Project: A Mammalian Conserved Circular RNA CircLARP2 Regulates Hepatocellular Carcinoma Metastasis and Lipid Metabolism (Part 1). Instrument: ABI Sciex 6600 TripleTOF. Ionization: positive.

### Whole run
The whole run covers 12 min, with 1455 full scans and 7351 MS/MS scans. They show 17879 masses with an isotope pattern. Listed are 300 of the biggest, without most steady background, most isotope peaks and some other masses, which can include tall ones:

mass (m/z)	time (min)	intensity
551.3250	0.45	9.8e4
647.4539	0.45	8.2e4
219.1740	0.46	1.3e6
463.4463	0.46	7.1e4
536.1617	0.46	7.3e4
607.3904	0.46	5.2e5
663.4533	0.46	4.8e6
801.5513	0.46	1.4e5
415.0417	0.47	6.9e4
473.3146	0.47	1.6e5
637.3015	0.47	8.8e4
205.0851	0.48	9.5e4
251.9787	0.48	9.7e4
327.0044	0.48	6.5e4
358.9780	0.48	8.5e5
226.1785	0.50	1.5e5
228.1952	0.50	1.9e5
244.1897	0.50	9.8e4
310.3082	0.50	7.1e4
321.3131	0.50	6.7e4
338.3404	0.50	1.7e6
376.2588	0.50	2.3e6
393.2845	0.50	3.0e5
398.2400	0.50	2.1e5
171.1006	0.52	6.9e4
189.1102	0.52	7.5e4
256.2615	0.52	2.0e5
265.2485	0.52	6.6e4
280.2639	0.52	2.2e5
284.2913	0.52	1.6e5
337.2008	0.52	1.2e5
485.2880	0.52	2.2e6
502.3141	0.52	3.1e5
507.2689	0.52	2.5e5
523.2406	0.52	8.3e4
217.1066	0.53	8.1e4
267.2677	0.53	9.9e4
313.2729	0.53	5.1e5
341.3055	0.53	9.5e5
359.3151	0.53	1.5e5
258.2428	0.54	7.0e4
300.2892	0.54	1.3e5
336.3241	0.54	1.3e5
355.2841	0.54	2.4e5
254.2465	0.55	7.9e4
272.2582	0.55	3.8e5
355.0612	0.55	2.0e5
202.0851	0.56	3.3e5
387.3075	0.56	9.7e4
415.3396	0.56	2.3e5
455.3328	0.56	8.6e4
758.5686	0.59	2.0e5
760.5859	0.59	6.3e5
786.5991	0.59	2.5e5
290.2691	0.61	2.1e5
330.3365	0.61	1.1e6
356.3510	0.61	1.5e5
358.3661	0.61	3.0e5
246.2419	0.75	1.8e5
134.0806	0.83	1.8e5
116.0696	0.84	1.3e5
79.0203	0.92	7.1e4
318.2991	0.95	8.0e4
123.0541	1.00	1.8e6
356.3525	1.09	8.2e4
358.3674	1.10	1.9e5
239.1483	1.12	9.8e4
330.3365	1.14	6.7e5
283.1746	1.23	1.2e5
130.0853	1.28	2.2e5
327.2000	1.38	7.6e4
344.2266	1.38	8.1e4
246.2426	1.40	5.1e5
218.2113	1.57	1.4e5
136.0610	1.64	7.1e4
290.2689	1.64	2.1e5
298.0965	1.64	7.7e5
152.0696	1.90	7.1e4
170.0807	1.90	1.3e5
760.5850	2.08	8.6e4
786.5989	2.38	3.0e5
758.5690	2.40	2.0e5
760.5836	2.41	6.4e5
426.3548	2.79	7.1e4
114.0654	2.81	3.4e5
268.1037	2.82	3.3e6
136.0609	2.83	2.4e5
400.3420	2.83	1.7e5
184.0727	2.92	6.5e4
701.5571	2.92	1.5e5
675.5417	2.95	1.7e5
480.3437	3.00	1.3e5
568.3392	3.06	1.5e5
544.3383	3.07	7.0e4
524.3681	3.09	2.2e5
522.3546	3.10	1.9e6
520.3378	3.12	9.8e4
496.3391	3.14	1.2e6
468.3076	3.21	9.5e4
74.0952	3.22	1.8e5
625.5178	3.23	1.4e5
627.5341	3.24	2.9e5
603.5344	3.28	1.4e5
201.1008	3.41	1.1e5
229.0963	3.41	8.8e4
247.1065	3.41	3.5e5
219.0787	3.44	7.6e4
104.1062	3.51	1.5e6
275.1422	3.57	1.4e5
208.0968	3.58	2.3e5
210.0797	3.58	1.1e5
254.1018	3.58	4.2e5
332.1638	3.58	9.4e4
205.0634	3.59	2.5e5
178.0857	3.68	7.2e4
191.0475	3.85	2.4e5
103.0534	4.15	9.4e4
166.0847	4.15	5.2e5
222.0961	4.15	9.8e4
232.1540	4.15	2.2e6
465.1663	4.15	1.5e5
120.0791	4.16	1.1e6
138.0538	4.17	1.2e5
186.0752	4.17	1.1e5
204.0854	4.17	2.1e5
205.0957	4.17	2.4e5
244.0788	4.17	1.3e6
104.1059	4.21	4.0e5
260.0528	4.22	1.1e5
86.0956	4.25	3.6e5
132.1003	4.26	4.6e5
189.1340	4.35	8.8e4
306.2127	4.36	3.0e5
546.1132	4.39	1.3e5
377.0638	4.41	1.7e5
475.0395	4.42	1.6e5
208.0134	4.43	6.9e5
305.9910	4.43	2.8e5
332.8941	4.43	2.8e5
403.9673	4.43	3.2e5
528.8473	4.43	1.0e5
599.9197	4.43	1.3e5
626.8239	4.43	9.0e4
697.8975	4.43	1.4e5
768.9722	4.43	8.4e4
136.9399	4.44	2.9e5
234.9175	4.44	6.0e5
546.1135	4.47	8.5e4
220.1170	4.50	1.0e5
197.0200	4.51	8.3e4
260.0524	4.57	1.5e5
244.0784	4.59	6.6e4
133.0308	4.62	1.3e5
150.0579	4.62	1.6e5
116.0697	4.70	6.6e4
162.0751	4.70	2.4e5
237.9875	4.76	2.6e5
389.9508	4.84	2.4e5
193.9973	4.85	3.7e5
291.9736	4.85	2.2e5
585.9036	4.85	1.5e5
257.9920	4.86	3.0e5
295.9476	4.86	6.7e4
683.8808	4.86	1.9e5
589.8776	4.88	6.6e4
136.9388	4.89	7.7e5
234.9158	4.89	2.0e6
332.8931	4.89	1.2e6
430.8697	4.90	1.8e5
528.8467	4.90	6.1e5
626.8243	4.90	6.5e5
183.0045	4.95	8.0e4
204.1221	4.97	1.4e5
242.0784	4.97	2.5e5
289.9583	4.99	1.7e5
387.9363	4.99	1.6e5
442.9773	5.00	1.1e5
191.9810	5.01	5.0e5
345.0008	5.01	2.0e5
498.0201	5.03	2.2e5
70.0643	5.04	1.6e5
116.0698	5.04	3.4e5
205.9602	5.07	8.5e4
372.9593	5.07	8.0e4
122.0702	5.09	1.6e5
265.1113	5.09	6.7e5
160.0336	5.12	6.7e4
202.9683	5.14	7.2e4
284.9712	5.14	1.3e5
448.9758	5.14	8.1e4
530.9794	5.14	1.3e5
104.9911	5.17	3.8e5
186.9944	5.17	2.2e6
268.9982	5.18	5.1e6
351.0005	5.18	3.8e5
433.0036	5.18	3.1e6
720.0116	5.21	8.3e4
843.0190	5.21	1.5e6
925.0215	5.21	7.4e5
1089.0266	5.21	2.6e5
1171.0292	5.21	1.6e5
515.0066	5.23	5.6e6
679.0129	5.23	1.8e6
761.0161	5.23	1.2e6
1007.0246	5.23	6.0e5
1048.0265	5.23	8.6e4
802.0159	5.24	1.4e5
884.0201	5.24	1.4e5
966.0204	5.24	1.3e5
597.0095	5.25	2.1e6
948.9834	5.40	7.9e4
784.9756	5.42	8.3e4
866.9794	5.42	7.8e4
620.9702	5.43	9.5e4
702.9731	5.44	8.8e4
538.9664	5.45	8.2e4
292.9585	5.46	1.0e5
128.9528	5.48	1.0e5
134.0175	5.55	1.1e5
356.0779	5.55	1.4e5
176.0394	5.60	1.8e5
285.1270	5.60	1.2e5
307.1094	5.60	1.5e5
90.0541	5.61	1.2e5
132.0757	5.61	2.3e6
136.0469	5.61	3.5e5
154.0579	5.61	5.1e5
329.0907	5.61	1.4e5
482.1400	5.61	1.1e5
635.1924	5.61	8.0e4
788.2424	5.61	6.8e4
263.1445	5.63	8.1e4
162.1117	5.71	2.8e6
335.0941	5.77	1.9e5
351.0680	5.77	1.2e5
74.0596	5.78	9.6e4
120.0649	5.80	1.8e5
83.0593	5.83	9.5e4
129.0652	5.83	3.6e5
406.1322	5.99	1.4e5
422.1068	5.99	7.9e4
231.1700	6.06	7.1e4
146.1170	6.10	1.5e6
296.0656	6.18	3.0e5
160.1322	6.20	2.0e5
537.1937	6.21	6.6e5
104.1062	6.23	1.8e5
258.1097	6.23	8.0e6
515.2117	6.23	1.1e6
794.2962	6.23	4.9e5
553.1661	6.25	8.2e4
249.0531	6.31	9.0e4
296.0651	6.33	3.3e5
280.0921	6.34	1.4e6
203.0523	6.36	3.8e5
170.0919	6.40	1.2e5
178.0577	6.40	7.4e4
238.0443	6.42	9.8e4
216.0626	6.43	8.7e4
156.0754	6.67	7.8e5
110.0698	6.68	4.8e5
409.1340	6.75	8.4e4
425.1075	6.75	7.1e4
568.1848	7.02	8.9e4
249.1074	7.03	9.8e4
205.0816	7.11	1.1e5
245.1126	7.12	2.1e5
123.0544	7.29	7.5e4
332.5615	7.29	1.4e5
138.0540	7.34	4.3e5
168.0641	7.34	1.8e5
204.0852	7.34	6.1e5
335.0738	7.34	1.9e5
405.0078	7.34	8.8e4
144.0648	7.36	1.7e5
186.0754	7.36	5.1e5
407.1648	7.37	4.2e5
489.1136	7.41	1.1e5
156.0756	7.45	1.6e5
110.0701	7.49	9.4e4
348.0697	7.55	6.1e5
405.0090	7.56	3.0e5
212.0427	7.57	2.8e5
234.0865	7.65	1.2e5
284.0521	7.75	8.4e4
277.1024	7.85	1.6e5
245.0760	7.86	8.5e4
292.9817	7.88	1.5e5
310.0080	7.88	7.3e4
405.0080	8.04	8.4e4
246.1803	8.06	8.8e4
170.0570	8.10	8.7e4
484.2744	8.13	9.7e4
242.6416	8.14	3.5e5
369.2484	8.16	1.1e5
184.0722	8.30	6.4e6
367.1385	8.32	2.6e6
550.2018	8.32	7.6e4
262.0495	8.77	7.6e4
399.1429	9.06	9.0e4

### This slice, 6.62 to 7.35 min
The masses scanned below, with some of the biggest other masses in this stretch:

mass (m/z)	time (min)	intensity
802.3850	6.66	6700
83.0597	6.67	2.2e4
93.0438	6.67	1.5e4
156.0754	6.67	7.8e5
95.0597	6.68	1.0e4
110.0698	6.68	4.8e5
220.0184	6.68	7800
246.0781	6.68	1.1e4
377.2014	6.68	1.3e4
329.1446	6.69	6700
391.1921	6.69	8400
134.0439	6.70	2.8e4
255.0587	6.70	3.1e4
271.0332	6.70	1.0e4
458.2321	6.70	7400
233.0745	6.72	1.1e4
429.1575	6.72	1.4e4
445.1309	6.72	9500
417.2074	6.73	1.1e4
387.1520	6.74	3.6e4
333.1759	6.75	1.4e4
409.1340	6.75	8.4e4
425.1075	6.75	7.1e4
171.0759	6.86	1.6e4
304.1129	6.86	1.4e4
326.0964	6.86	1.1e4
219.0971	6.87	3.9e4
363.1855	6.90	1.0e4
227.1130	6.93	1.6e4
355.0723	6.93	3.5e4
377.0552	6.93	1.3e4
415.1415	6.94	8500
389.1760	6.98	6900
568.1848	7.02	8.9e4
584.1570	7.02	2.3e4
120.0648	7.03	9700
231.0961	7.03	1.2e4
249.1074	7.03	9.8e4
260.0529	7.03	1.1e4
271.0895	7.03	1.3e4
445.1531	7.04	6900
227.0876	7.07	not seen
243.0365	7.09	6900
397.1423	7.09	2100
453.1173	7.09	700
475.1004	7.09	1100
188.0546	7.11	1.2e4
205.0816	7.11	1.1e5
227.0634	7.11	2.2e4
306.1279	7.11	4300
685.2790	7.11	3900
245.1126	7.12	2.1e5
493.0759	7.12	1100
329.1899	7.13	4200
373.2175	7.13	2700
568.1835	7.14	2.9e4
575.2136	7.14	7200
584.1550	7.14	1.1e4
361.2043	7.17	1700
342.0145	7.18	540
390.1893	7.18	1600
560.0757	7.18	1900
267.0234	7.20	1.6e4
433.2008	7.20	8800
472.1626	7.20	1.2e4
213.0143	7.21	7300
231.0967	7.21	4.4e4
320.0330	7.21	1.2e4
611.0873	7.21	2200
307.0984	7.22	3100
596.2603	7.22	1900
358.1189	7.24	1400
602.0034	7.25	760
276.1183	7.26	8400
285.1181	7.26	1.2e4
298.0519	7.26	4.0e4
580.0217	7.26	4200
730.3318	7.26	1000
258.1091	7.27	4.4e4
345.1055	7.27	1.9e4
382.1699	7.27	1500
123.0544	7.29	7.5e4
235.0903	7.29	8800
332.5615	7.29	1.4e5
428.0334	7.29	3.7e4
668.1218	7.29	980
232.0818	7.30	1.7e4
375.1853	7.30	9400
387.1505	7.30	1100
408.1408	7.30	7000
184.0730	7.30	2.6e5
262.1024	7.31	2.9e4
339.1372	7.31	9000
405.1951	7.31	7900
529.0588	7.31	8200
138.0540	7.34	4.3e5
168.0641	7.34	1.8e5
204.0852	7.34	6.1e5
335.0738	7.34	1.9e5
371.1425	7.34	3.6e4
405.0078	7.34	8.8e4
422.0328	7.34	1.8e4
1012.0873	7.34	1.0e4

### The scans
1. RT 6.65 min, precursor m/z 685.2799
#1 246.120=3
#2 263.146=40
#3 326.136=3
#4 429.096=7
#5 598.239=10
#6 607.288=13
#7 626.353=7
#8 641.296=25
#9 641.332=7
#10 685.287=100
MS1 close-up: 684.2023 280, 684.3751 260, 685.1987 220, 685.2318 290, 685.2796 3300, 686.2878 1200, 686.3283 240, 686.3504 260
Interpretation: Formula candidates: C34H46NaO13+, score 0.10.

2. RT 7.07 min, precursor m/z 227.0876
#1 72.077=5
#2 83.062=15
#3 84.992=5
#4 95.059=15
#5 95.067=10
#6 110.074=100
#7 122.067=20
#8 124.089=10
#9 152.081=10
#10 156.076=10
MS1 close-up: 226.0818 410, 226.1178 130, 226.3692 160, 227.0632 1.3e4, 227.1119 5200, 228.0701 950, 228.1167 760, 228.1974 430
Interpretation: Low-mass fragments fit 83.062 C4H7N2+.

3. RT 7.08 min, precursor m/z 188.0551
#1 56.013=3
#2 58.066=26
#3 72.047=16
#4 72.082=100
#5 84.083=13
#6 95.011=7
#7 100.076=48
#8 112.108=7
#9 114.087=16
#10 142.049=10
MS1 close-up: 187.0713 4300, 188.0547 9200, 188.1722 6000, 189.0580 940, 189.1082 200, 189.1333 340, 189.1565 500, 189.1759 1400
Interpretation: Composition C7H10NO5+; not identified further. Confidence 0.97.
Peaks:
58.066 C3H8N+ (C4H2O5 lost)
72.082 C4H10N+ (C3O5 lost)
100.076 C5H10NO+ (C2O4 lost)
142.049 C6H8NO3+ (CH2O2 lost)

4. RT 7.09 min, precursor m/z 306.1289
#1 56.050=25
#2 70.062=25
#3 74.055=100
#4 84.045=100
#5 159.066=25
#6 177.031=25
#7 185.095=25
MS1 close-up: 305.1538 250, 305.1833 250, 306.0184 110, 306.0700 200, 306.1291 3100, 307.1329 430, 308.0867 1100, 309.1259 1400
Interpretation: Composition C11H20N3O7+; not identified further. This scan alone may not settle the call.

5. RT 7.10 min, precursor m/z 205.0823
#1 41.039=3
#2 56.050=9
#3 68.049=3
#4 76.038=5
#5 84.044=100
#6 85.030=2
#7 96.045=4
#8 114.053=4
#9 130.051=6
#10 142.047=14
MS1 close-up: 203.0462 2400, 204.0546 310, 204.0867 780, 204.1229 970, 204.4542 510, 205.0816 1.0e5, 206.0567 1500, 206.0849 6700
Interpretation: C7H12N2O5, seen as [M+H]+. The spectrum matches Glutamylglycine, NC(CCC(=O)NCC(=O)O)C(=O)O (MSI level 2). Belongs to Organic acids and derivatives / Carboxylic acids and derivatives.
Peaks:
41.039 C3H5+ (C4H8N2O5 lost)
56.050 C3H6N+ (C4H7NO5 lost)
68.049 C4H6N+ (C3H7NO5 lost)
76.038 C2H6NO2+ (C5H7NO3 lost)
84.044 C4H6NO+ (C3H7NO4 lost)
96.045 C5H6NO+ (C2H7NO4 lost)
114.053 C5H8NO2+ (C2H5NO3 lost)
130.051 C5H8NO3+ (C2H5NO2 lost)

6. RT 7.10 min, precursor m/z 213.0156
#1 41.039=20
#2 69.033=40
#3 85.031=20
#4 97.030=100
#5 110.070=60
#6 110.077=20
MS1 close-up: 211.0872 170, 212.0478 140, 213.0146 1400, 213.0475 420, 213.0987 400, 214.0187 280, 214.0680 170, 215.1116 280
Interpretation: Low-mass fragments fit 41.039 C3H5+.

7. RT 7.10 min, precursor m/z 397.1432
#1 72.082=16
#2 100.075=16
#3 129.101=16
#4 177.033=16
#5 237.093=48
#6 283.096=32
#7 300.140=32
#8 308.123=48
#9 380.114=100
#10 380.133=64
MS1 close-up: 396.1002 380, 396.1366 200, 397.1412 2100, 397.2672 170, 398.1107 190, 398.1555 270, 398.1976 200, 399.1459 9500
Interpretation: Mass differences fit NH3 to 380.114. Low-mass fragments fit 72.082 C4H10N+.

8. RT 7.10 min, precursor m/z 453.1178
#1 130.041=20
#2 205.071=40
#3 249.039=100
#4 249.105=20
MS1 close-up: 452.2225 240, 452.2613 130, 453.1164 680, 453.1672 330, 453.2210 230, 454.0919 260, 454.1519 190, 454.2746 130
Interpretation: Tentative composition C20H17N6O7+. Another ion of the same compound would help confirm this. Confidence 0.59. The spectrum may be mixed.

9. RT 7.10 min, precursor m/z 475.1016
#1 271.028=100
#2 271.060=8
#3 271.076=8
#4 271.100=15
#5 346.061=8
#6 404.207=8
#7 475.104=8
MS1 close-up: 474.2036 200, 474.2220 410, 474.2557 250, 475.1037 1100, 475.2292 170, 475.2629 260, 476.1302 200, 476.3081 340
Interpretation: Unassigned.

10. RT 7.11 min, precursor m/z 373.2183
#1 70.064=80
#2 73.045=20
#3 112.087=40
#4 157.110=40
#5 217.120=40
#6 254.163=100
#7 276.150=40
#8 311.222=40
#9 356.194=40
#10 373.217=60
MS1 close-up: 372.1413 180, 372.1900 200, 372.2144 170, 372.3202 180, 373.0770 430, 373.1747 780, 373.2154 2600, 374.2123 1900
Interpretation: Mass differences fit NH3 to 356.194. Low-mass fragments fit 70.064 C4H8N+. Possible markers: 70.064 (proline immonium).

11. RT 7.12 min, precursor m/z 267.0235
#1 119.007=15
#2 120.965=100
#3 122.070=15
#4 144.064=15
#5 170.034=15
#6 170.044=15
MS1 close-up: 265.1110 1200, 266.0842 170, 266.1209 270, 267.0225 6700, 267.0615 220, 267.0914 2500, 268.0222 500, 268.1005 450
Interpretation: Tentative composition C6H13NaO8P+. Another ion of the same compound would help confirm this. Some main peaks are unassigned, so the spectrum may be mixed.

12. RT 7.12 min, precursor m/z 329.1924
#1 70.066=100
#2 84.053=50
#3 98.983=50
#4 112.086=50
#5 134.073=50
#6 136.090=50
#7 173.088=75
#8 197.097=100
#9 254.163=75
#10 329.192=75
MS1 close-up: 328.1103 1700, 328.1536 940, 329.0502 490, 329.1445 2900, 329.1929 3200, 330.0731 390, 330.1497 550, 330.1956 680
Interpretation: Low-mass fragments fit 70.066 C4H8N+. Possible markers: 70.066 (proline immonium). The spectrum may be mixed.

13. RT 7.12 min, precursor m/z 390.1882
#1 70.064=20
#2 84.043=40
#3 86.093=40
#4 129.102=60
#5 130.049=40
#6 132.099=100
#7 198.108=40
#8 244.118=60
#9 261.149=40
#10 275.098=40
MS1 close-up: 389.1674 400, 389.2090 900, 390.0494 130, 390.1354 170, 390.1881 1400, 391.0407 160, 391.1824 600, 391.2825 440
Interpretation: Ion C16H28N3O8+, likely [M+H]+ of C16H27N3O8; structure open. Confidence 0.71.
Peaks:
70.064 C4H8N+
84.043 C4H6NO+
129.102 C6H13N2O+
130.049 C5H8NO3+
198.108 C5H16N3O5+ (C11H12O3 lost)
244.118 C11H18NO5+ (C5H10N2O3 lost)
Candidates for C16H27N3O8 [M+H]+, with the chance of each:
CC(C)CC(NC(=O)CCC(NC(=O)CCC(N)C(=O)O)C(=O)O)C(=O)O (in silico): 0.11
Glu-Glu-Leu, CC(C)CC(NC(=O)C(CCC(=O)O)NC(=O)C(N)CCC(=O)O)C(=O)O: 0.05
Glu-Glu-Ile, CCC(C)C(NC(=O)C(CCC(=O)O)NC(=O)C(N)CCC(=O)O)C(=O)O: 0.04
CC(C)CC(NC(=O)CCC(N)C(=O)O)C(=O)NC(CCC(=O)O)C(=O)O: 0.04
none of these: 0.76

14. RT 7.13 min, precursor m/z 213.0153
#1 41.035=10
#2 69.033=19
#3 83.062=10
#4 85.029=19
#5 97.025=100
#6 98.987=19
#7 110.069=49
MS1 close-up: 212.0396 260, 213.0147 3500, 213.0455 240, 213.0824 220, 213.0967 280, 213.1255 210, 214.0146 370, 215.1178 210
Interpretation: Composition C5H10O7P+; not identified further. Some main peaks are unassigned, so the spectrum may be mixed.

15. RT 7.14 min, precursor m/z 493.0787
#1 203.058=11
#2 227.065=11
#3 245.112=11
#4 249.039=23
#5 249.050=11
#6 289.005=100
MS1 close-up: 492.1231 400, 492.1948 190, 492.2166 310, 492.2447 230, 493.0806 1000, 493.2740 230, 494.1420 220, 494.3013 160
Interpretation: Formula candidates: C13H21N2O18+, score 0.08. The spectrum may be mixed.

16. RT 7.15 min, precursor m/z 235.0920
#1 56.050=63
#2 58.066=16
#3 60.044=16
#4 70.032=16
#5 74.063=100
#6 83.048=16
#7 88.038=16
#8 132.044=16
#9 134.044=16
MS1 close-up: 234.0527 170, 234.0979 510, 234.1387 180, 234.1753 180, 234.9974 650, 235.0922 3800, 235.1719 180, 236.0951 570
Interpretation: Ion C8H15N2O6+, likely [M+H]+ of C8H14N2O6; structure open. Confidence 0.94. Class: Carboxylic acids and derivatives.
Peaks:
56.050 C3H6N+ (C5H9NO6 lost)
58.066 C3H8N+ (C5H7NO6 lost)
60.044 C2H6NO+ (C6H9NO5 lost)
83.048 C5H7O+ (C3H8N2O5 lost)
88.038 C3H6NO2+ (C5H9NO4 lost)
134.044 C4H8NO4+ (C4H7NO2 lost)
Candidates for C8H14N2O6 [M+H]+, with the chance of each:
Thr-Asp, CC(O)C(N)C(=O)NC(CC(=O)O)C(=O)O: 0.43
none of these: 0.57

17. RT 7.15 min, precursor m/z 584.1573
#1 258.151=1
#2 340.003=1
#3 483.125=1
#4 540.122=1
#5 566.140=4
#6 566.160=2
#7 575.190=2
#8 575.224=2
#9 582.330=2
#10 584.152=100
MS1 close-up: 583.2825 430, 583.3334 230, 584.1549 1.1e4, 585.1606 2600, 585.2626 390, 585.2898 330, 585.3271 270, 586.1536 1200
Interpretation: Composition C20H35KNO16+; not identified further. Another ion of the same compound would help confirm this.

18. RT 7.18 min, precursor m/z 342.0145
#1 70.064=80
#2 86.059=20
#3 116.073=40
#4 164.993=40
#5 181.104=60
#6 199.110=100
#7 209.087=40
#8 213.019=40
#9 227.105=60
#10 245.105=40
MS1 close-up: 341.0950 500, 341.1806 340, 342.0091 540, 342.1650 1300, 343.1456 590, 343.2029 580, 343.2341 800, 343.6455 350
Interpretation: Low-mass fragments fit 86.059 C4H8NO+, 70.064 C4H8N+. Possible markers: 70.064 (proline immonium).

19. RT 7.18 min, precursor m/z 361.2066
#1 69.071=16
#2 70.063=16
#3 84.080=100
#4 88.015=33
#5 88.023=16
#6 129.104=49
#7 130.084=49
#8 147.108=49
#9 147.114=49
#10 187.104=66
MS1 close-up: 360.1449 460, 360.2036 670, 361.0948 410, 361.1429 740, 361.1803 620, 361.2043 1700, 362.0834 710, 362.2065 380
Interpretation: Tentative composition C15H29N4O6+. The call may need more than this one scan. The spectrum may be mixed.

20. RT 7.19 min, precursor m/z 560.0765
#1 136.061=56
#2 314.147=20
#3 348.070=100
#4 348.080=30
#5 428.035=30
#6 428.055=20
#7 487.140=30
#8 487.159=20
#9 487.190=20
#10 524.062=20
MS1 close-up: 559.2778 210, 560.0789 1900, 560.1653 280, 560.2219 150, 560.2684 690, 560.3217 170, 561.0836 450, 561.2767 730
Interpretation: Composition C15H24N5O14P2+; not identified further. Confidence 0.92. Class: Purine nucleotides.
Candidates for C15H23N5O14P2 [M+H]+, with the chance of each:
Adenosine 5'-diphosphoribose, Nc1ncnc2c1ncn2C1OC(COP(=O)(O)OP(=O)(O)OCC2OC(O)C(O)C2O)C(O)C1O: 0.37
1-(5-phospho-ribosyl)-5'-AMP, N=c1c2ncn(C3OC(COP(=O)(O)O)C(O)C3O)c2ncn1C1OC(COP(=O)(O)O)C(O)C1O: 0.05
Nc1ncnc2c1ncn2C1OC(COP(=O)(OCC(O)C(O)C(O)C=O)OP(=O)(O)O)C(O)C1O: 0.05
Nc1ncnc2c1ncn2C1OC(COP(=O)(O)OP(=O)(O)OCC(O)C(O)C(=O)CO)C(O)C1O: 0.03
none of these: 0.50

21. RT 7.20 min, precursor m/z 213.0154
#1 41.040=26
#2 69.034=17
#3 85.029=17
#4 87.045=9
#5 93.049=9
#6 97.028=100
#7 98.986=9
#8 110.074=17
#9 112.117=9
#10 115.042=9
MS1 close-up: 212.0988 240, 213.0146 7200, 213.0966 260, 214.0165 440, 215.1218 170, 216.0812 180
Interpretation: Composition C5H10O7P+; not identified further. Confidence 0.99.
Peaks:
41.040 C3H5+ (C2H5O7P lost)
69.034 C4H5O+ (CH5O6P lost)
85.029 C4H5O2+ (CH5O5P lost)
87.045 C4H7O2+ (CH3O5P lost)
97.028 C5H5O2+

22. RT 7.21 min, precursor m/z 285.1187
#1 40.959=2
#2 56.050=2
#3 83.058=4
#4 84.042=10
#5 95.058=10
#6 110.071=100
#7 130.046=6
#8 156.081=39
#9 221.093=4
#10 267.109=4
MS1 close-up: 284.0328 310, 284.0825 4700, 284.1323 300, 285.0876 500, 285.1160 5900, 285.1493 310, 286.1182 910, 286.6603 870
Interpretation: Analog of Ser-His (NC(CO)C(=O)NC(Cc1cnc[nH]1)C(=O)O); mass difference +42.0106, +C2H2O. So [M+H]+ of C11H16N4O5. The formula is firmer than the structure.
Peaks:
56.050 C3H6N+
110.071 C5H8N3+ (C6H9NO5 lost)
267.109 C11H15N4O4+ (H2O lost)

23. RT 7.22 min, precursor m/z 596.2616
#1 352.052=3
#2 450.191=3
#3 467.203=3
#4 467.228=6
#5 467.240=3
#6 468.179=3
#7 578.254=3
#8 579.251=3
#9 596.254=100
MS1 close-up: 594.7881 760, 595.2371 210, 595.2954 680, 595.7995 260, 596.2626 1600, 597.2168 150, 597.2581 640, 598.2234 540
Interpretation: Ion C33H35FN7OS+; neutral C33H34FN7OS, RDBE 20; structure open.
Peaks:
578.254 C33H33FN7S+ (H2O lost)
596.254 C33H35FN7OS+ (precursor)

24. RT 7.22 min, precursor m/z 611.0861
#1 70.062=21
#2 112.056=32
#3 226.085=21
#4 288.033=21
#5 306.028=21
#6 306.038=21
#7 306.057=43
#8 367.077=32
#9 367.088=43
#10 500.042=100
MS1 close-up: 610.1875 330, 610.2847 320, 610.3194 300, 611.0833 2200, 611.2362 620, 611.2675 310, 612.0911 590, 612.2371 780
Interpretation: Formula candidates: C17H29N2O18P2+, score 0.17.

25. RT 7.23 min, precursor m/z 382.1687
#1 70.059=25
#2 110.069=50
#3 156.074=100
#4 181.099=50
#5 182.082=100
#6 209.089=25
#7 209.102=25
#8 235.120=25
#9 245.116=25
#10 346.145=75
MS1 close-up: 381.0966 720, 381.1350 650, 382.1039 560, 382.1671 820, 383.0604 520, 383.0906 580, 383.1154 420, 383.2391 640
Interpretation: Mass differences fit 2 H2O to 346.145. The spectrum may be mixed.

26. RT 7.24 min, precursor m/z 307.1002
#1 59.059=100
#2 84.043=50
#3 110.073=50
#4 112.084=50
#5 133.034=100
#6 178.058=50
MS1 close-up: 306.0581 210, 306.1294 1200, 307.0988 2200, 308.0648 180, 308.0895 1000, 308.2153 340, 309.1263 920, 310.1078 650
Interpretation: Ion C11H16N4NaO5+, likely [M+Na]+ of C11H16N4O5; structure open. Confidence 0.93. Class: Carboxylic acids and derivatives. Another ion of the same compound would help confirm this.
Peaks:
59.059 C2H7N2+
112.084 C3H11N3Na+ (C8H5NO5 lost)
178.058 C6H9N3NaO2+ (C5H7NO3 lost)

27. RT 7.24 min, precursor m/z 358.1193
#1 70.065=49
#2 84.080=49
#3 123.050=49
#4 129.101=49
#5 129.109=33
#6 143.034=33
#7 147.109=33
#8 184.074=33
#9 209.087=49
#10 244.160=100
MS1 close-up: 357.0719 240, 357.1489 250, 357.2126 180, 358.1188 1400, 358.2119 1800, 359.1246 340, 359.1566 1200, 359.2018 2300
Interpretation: Low-mass fragments fit 84.080 C5H10N+, 70.065 C4H8N+. Possible markers: 84.080 (lysine or pipecolate immonium), 70.065 (proline immonium). The spectrum may be mixed.

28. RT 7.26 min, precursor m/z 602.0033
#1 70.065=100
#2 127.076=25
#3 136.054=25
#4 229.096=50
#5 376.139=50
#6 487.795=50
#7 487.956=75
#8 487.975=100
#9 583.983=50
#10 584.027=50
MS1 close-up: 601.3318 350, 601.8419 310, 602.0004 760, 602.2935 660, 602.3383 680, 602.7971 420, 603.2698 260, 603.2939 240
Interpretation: Tentative composition C15H20KN5NaO13P2+. Another ion of the same compound would help confirm this. The spectrum may be mixed.

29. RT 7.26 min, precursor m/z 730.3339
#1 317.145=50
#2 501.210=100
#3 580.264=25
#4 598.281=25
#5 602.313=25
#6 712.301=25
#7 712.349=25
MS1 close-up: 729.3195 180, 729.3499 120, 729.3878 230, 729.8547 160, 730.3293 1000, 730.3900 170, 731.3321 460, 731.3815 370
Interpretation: Formula candidates: C40H48N3O10+, score 0.10. The spectrum may be mixed.

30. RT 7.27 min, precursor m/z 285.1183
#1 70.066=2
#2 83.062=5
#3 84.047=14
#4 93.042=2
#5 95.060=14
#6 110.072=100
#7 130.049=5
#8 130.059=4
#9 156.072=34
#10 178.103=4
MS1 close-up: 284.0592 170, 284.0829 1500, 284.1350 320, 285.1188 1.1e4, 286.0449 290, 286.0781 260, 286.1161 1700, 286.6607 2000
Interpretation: Ion C11H17N4O5+, likely [M+H]+ of C11H16N4O5; structure open. Confidence 0.97. Class: Carboxylic acids and derivatives.
Peaks:
83.062 C4H7N2+
95.060 C5H7N2+ (C6H10N2O5 lost)
110.072 C5H8N3+ (C6H9NO5 lost)
130.049 C5H8NO3+ (C6H9N3O2 lost)
Candidates for C11H16N4O5 [M+H]+, with the chance of each:
Glutamylhistidine, NC(CCC(=O)O)C(=O)NC(Cc1c[nH]cn1)C(=O)O: 0.23
none of these: 0.77

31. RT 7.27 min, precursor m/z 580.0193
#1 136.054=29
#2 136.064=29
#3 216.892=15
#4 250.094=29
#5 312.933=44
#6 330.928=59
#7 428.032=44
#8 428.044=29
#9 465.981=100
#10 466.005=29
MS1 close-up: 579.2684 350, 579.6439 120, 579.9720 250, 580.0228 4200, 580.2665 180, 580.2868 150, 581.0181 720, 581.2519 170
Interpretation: Formula candidates: C20H18BrF3N3O9+, score 0.20.

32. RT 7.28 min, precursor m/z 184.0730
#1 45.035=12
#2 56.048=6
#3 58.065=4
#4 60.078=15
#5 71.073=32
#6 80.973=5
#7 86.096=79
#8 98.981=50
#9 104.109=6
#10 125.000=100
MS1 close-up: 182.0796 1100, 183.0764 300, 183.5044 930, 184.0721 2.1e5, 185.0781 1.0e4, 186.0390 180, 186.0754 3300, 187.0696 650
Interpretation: Composition C5H15NO4P+; not identified further. Confidence 1.00.
Peaks:
58.065 C3H8N+ (C2H7O4P lost)
80.973 H2O3P+ (C5H13NO lost)
86.096 C5H12N+ (H3PO4 lost)
125.000 C2H6O4P+ (C3H9N lost)

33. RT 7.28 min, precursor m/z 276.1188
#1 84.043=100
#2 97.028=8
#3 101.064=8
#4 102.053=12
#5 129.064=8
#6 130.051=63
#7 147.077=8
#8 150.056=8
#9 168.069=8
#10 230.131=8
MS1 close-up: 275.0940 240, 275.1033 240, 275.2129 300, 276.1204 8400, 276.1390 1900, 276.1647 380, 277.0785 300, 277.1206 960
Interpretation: Composition C10H18N3O6+; not identified further. Confidence 1.00. Class: Carboxylic acids and derivatives.
Peaks:
84.043 C4H6NO+ (C6H12N2O5 lost)
97.028 C5H5O2+ (C5H13N3O4 lost)
130.051 C5H8NO3+ (C5H10N2O3 lost)
147.077 C5H11N2O3+ (C5H7NO3 lost)
150.056 C8H8NO2+

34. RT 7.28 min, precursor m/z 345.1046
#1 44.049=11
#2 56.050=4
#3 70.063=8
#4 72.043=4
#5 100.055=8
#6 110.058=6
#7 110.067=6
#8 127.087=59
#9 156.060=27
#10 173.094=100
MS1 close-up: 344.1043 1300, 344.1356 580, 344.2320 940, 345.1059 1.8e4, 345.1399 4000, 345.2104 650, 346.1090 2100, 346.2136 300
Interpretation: Composition C10H22N2O9P+; not identified further. This scan alone may not settle the call.

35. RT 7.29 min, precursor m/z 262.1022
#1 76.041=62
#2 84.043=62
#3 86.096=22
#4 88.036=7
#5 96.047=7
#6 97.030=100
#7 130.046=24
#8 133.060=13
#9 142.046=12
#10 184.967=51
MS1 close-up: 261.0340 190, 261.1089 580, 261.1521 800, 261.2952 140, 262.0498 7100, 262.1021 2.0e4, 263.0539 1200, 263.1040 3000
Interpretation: Ion C9H16N3O6+, likely [M+H]+ of C9H15N3O6; structure open. Confidence 0.95. Class: Carboxylic acids and derivatives.
Peaks:
84.043 C4H6NO+ (C5H10N2O5 lost)
86.096 C5H12N+ (C4H4N2O6 lost)
97.030 C5H5O2+ (C4H11N3O4 lost)
133.060 C4H9N2O3+ (C5H7NO3 lost)
Candidates for C9H15N3O6 [M+H]+, with the chance of each:
NC(CCC(=O)NCC(=O)NCC(=O)O)C(=O)O: 0.19
none of these: 0.81

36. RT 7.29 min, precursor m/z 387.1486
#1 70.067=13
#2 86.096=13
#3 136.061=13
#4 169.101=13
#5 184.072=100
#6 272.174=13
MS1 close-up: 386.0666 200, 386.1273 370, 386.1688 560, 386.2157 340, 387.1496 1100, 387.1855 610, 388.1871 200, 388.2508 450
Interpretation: Composition C13H28N2O9P+; not identified further. Confidence 0.98.
Peaks:
86.096 C5H12N+
136.061 C4H10NO4+
169.101 C13H13+
184.072 C5H15NO4P+
Candidates for C13H27N2O9P [M+H]+, with the chance of each:
CC(=O)NC1C(OP(=O)([O-])OCC[N+](C)(C)C)OC(CO)C(O)C1O (in silico): 0.11
none of these: 0.89

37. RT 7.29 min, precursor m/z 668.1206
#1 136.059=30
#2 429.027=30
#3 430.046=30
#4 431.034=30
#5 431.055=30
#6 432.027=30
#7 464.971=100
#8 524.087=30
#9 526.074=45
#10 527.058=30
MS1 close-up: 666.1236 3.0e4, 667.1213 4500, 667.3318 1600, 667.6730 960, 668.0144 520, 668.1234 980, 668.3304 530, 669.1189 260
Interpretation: Formula candidates: C35H28NO9P2+, score 0.25. The spectrum may be mixed.

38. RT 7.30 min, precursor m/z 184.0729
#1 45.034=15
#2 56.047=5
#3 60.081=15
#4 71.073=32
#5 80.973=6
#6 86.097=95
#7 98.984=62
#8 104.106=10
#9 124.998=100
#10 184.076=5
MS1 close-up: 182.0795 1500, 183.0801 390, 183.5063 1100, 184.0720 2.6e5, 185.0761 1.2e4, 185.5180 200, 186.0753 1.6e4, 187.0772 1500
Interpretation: Composition C5H15NO4P+; not identified further. Confidence 1.00.
Peaks:
45.034 C2H5O+ (C3H10NO3P lost)
60.081 C3H10N+ (C2H5O4P lost)
80.973 H2O3P+ (C5H13NO lost)
86.097 C5H12N+ (H3PO4 lost)
98.984 H4O4P+ (C5H11N lost)
104.106 C5H14NO+ (HPO3 lost)
124.998 C2H6O4P+ (C3H9N lost)

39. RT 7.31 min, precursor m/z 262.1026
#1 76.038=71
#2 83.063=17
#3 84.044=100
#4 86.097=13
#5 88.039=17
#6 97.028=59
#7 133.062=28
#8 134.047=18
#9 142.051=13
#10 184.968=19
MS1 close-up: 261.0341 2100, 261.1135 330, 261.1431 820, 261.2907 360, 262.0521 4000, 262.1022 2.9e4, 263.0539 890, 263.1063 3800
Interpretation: Ion C9H16N3O6+, likely [M+H]+ of C9H15N3O6; structure open. Confidence 0.95. Class: Carboxylic acids and derivatives.
Peaks:
76.038 C2H6NO2+ (C7H10N2O4 lost)
84.044 C4H6NO+ (C5H10N2O5 lost)
86.097 C5H12N+ (C4H4N2O6 lost)
88.039 C3H6NO2+ (C6H10N2O4 lost)
97.028 C5H5O2+ (C4H11N3O4 lost)
133.062 C4H9N2O3+ (C5H7NO3 lost)
142.051 C6H8NO3+ (C3H8N2O3 lost)
Candidates for C9H15N3O6 [M+H]+, with the chance of each:
NC(CCC(=O)NCC(=O)NCC(=O)O)C(=O)O: 0.19
none of these: 0.81

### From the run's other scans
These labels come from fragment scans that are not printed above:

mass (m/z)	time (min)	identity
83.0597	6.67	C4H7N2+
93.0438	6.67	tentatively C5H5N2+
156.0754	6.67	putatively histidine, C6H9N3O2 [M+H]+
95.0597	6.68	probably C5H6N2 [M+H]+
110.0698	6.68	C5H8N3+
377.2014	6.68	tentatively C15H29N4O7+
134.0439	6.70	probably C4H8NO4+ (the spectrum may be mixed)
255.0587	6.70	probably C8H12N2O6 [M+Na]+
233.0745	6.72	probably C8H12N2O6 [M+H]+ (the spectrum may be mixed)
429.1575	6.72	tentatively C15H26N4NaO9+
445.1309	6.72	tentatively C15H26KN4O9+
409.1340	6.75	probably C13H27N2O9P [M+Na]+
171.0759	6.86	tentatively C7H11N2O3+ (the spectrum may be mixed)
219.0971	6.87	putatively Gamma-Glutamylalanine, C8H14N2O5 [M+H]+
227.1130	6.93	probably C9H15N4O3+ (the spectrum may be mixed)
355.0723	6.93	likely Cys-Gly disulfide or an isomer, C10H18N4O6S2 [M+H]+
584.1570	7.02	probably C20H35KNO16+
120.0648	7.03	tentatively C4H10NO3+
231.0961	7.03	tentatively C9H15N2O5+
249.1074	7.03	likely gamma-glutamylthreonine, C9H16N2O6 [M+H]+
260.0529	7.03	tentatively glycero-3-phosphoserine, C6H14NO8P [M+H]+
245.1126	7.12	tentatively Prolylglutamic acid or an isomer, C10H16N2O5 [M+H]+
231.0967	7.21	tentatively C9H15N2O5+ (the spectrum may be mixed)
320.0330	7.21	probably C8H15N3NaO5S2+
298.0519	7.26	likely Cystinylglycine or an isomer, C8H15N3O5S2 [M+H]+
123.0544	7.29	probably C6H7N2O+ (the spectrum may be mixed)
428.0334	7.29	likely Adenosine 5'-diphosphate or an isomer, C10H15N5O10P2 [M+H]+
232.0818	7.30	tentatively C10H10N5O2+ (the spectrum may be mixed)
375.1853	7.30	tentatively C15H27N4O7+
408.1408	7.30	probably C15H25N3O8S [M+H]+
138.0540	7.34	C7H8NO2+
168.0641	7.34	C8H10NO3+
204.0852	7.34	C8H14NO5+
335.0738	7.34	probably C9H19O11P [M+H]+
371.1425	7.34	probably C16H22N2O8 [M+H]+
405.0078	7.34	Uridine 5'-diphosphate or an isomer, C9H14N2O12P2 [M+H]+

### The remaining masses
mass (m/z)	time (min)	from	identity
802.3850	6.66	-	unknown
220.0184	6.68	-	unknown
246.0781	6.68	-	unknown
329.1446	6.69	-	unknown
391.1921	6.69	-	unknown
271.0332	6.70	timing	probably [M+K]+ of the molecule that gives 255.0587 (C8H12N2O6)
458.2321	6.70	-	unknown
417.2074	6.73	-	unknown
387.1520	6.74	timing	probably [M+H]+ of the molecule that gives 409.1340 (C13H27N2O9P)
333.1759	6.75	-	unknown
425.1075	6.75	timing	probably [M+K]+ of the molecule that gives 409.1340 (C13H27N2O9P)
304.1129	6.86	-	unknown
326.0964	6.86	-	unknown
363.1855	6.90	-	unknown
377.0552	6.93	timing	probably [M+Na]+ of the molecule that gives 355.0723 (likely Cys-Gly disulfide or an isomer)
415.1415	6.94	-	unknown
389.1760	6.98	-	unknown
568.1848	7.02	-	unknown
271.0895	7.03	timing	probably [M+Na]+ of the molecule that gives 249.1074 (likely gamma-glutamylthreonine)
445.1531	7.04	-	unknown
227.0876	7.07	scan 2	unknown
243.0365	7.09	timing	probably [M+K]+ of the molecule that gives 205.0816 (putatively Glutamylglycine)
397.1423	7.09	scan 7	unknown
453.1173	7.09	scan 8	tentatively C20H17N6O7+ (the spectrum may be mixed)
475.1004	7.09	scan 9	unknown
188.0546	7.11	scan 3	C7H10NO5+
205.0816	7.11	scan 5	putatively Glutamylglycine, C7H12N2O5 [M+H]+
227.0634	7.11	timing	probably [M+Na]+ of the molecule that gives 205.0816 (putatively Glutamylglycine)
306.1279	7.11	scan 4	probably C11H20N3O7+
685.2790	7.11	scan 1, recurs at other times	unknown (perhaps background, or a peak's tail)
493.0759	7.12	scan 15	unknown
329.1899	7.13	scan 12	unknown
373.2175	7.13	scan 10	unknown
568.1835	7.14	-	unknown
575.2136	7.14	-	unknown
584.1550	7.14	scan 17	probably C20H35KNO16+
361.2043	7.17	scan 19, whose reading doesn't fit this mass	unknown
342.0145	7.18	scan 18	unknown
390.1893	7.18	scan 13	probably C16H27N3O8 [M+H]+
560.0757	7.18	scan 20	C15H24N5O14P2+
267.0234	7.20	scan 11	tentatively C6H13NaO8P+ (the spectrum may be mixed)
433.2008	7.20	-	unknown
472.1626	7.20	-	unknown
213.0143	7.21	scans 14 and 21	probably C5H10O7P+ (the spectrum may be mixed)
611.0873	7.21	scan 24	unknown
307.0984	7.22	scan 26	probably C11H16N4O5 [M+Na]+
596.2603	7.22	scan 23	C33H35FN7OS+
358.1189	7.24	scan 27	unknown
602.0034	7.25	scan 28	tentatively C15H20KN5NaO13P2+ (the spectrum may be mixed)
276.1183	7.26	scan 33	C10H18N3O6+
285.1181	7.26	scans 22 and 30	probably C11H16N4O5 [M+H]+
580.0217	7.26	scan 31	unknown
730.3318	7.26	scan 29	unknown
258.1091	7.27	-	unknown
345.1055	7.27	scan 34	probably C10H22N2O9P+
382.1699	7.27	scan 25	unknown
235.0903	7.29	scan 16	probably C8H14N2O6 [M+H]+
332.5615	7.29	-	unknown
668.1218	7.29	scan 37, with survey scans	probably an isotope peak of 664.1159
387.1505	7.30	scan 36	C13H28N2O9P+
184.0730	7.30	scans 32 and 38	C5H15NO4P+
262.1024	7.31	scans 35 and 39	probably C9H15N3O6 [M+H]+
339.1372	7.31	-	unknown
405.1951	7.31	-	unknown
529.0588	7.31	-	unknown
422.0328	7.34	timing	probably [M+NH4]+ of the molecule that gives 405.0078 (Uridine 5'-diphosphate or an isomer)
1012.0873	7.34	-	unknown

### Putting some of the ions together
- At 6.70 min, 2 masses probably come from one molecule, C8H12N2O6: 255.0587 [M+Na]+ and 271.0332 [M+K]+.
- At 6.75 min, 3 masses probably come from one molecule, C13H27N2O9P: 409.1340 [M+Na]+, 387.1520 [M+H]+ and 425.1075 [M+K]+.
- At 6.93 min, 2 masses probably come from one molecule, likely Cys-Gly disulfide or an isomer (C10H18N4O6S2): 355.0723 [M+H]+ and 377.0552 [M+Na]+.
- At 7.03 min, 2 masses probably come from one molecule, likely gamma-glutamylthreonine (C9H16N2O6): 249.1074 [M+H]+ and 271.0895 [M+Na]+.
- At 7.11 min, 3 masses probably come from one molecule, putatively Glutamylglycine (C7H12N2O5): 205.0816 [M+H]+, 227.0634 [M+Na]+ and 243.0365 [M+K]+.
- At 7.34 min, 2 masses probably come from one molecule, Uridine 5'-diphosphate or an isomer (C9H14N2O12P2): 405.0078 [M+H]+ and 422.0328 [M+NH4]+.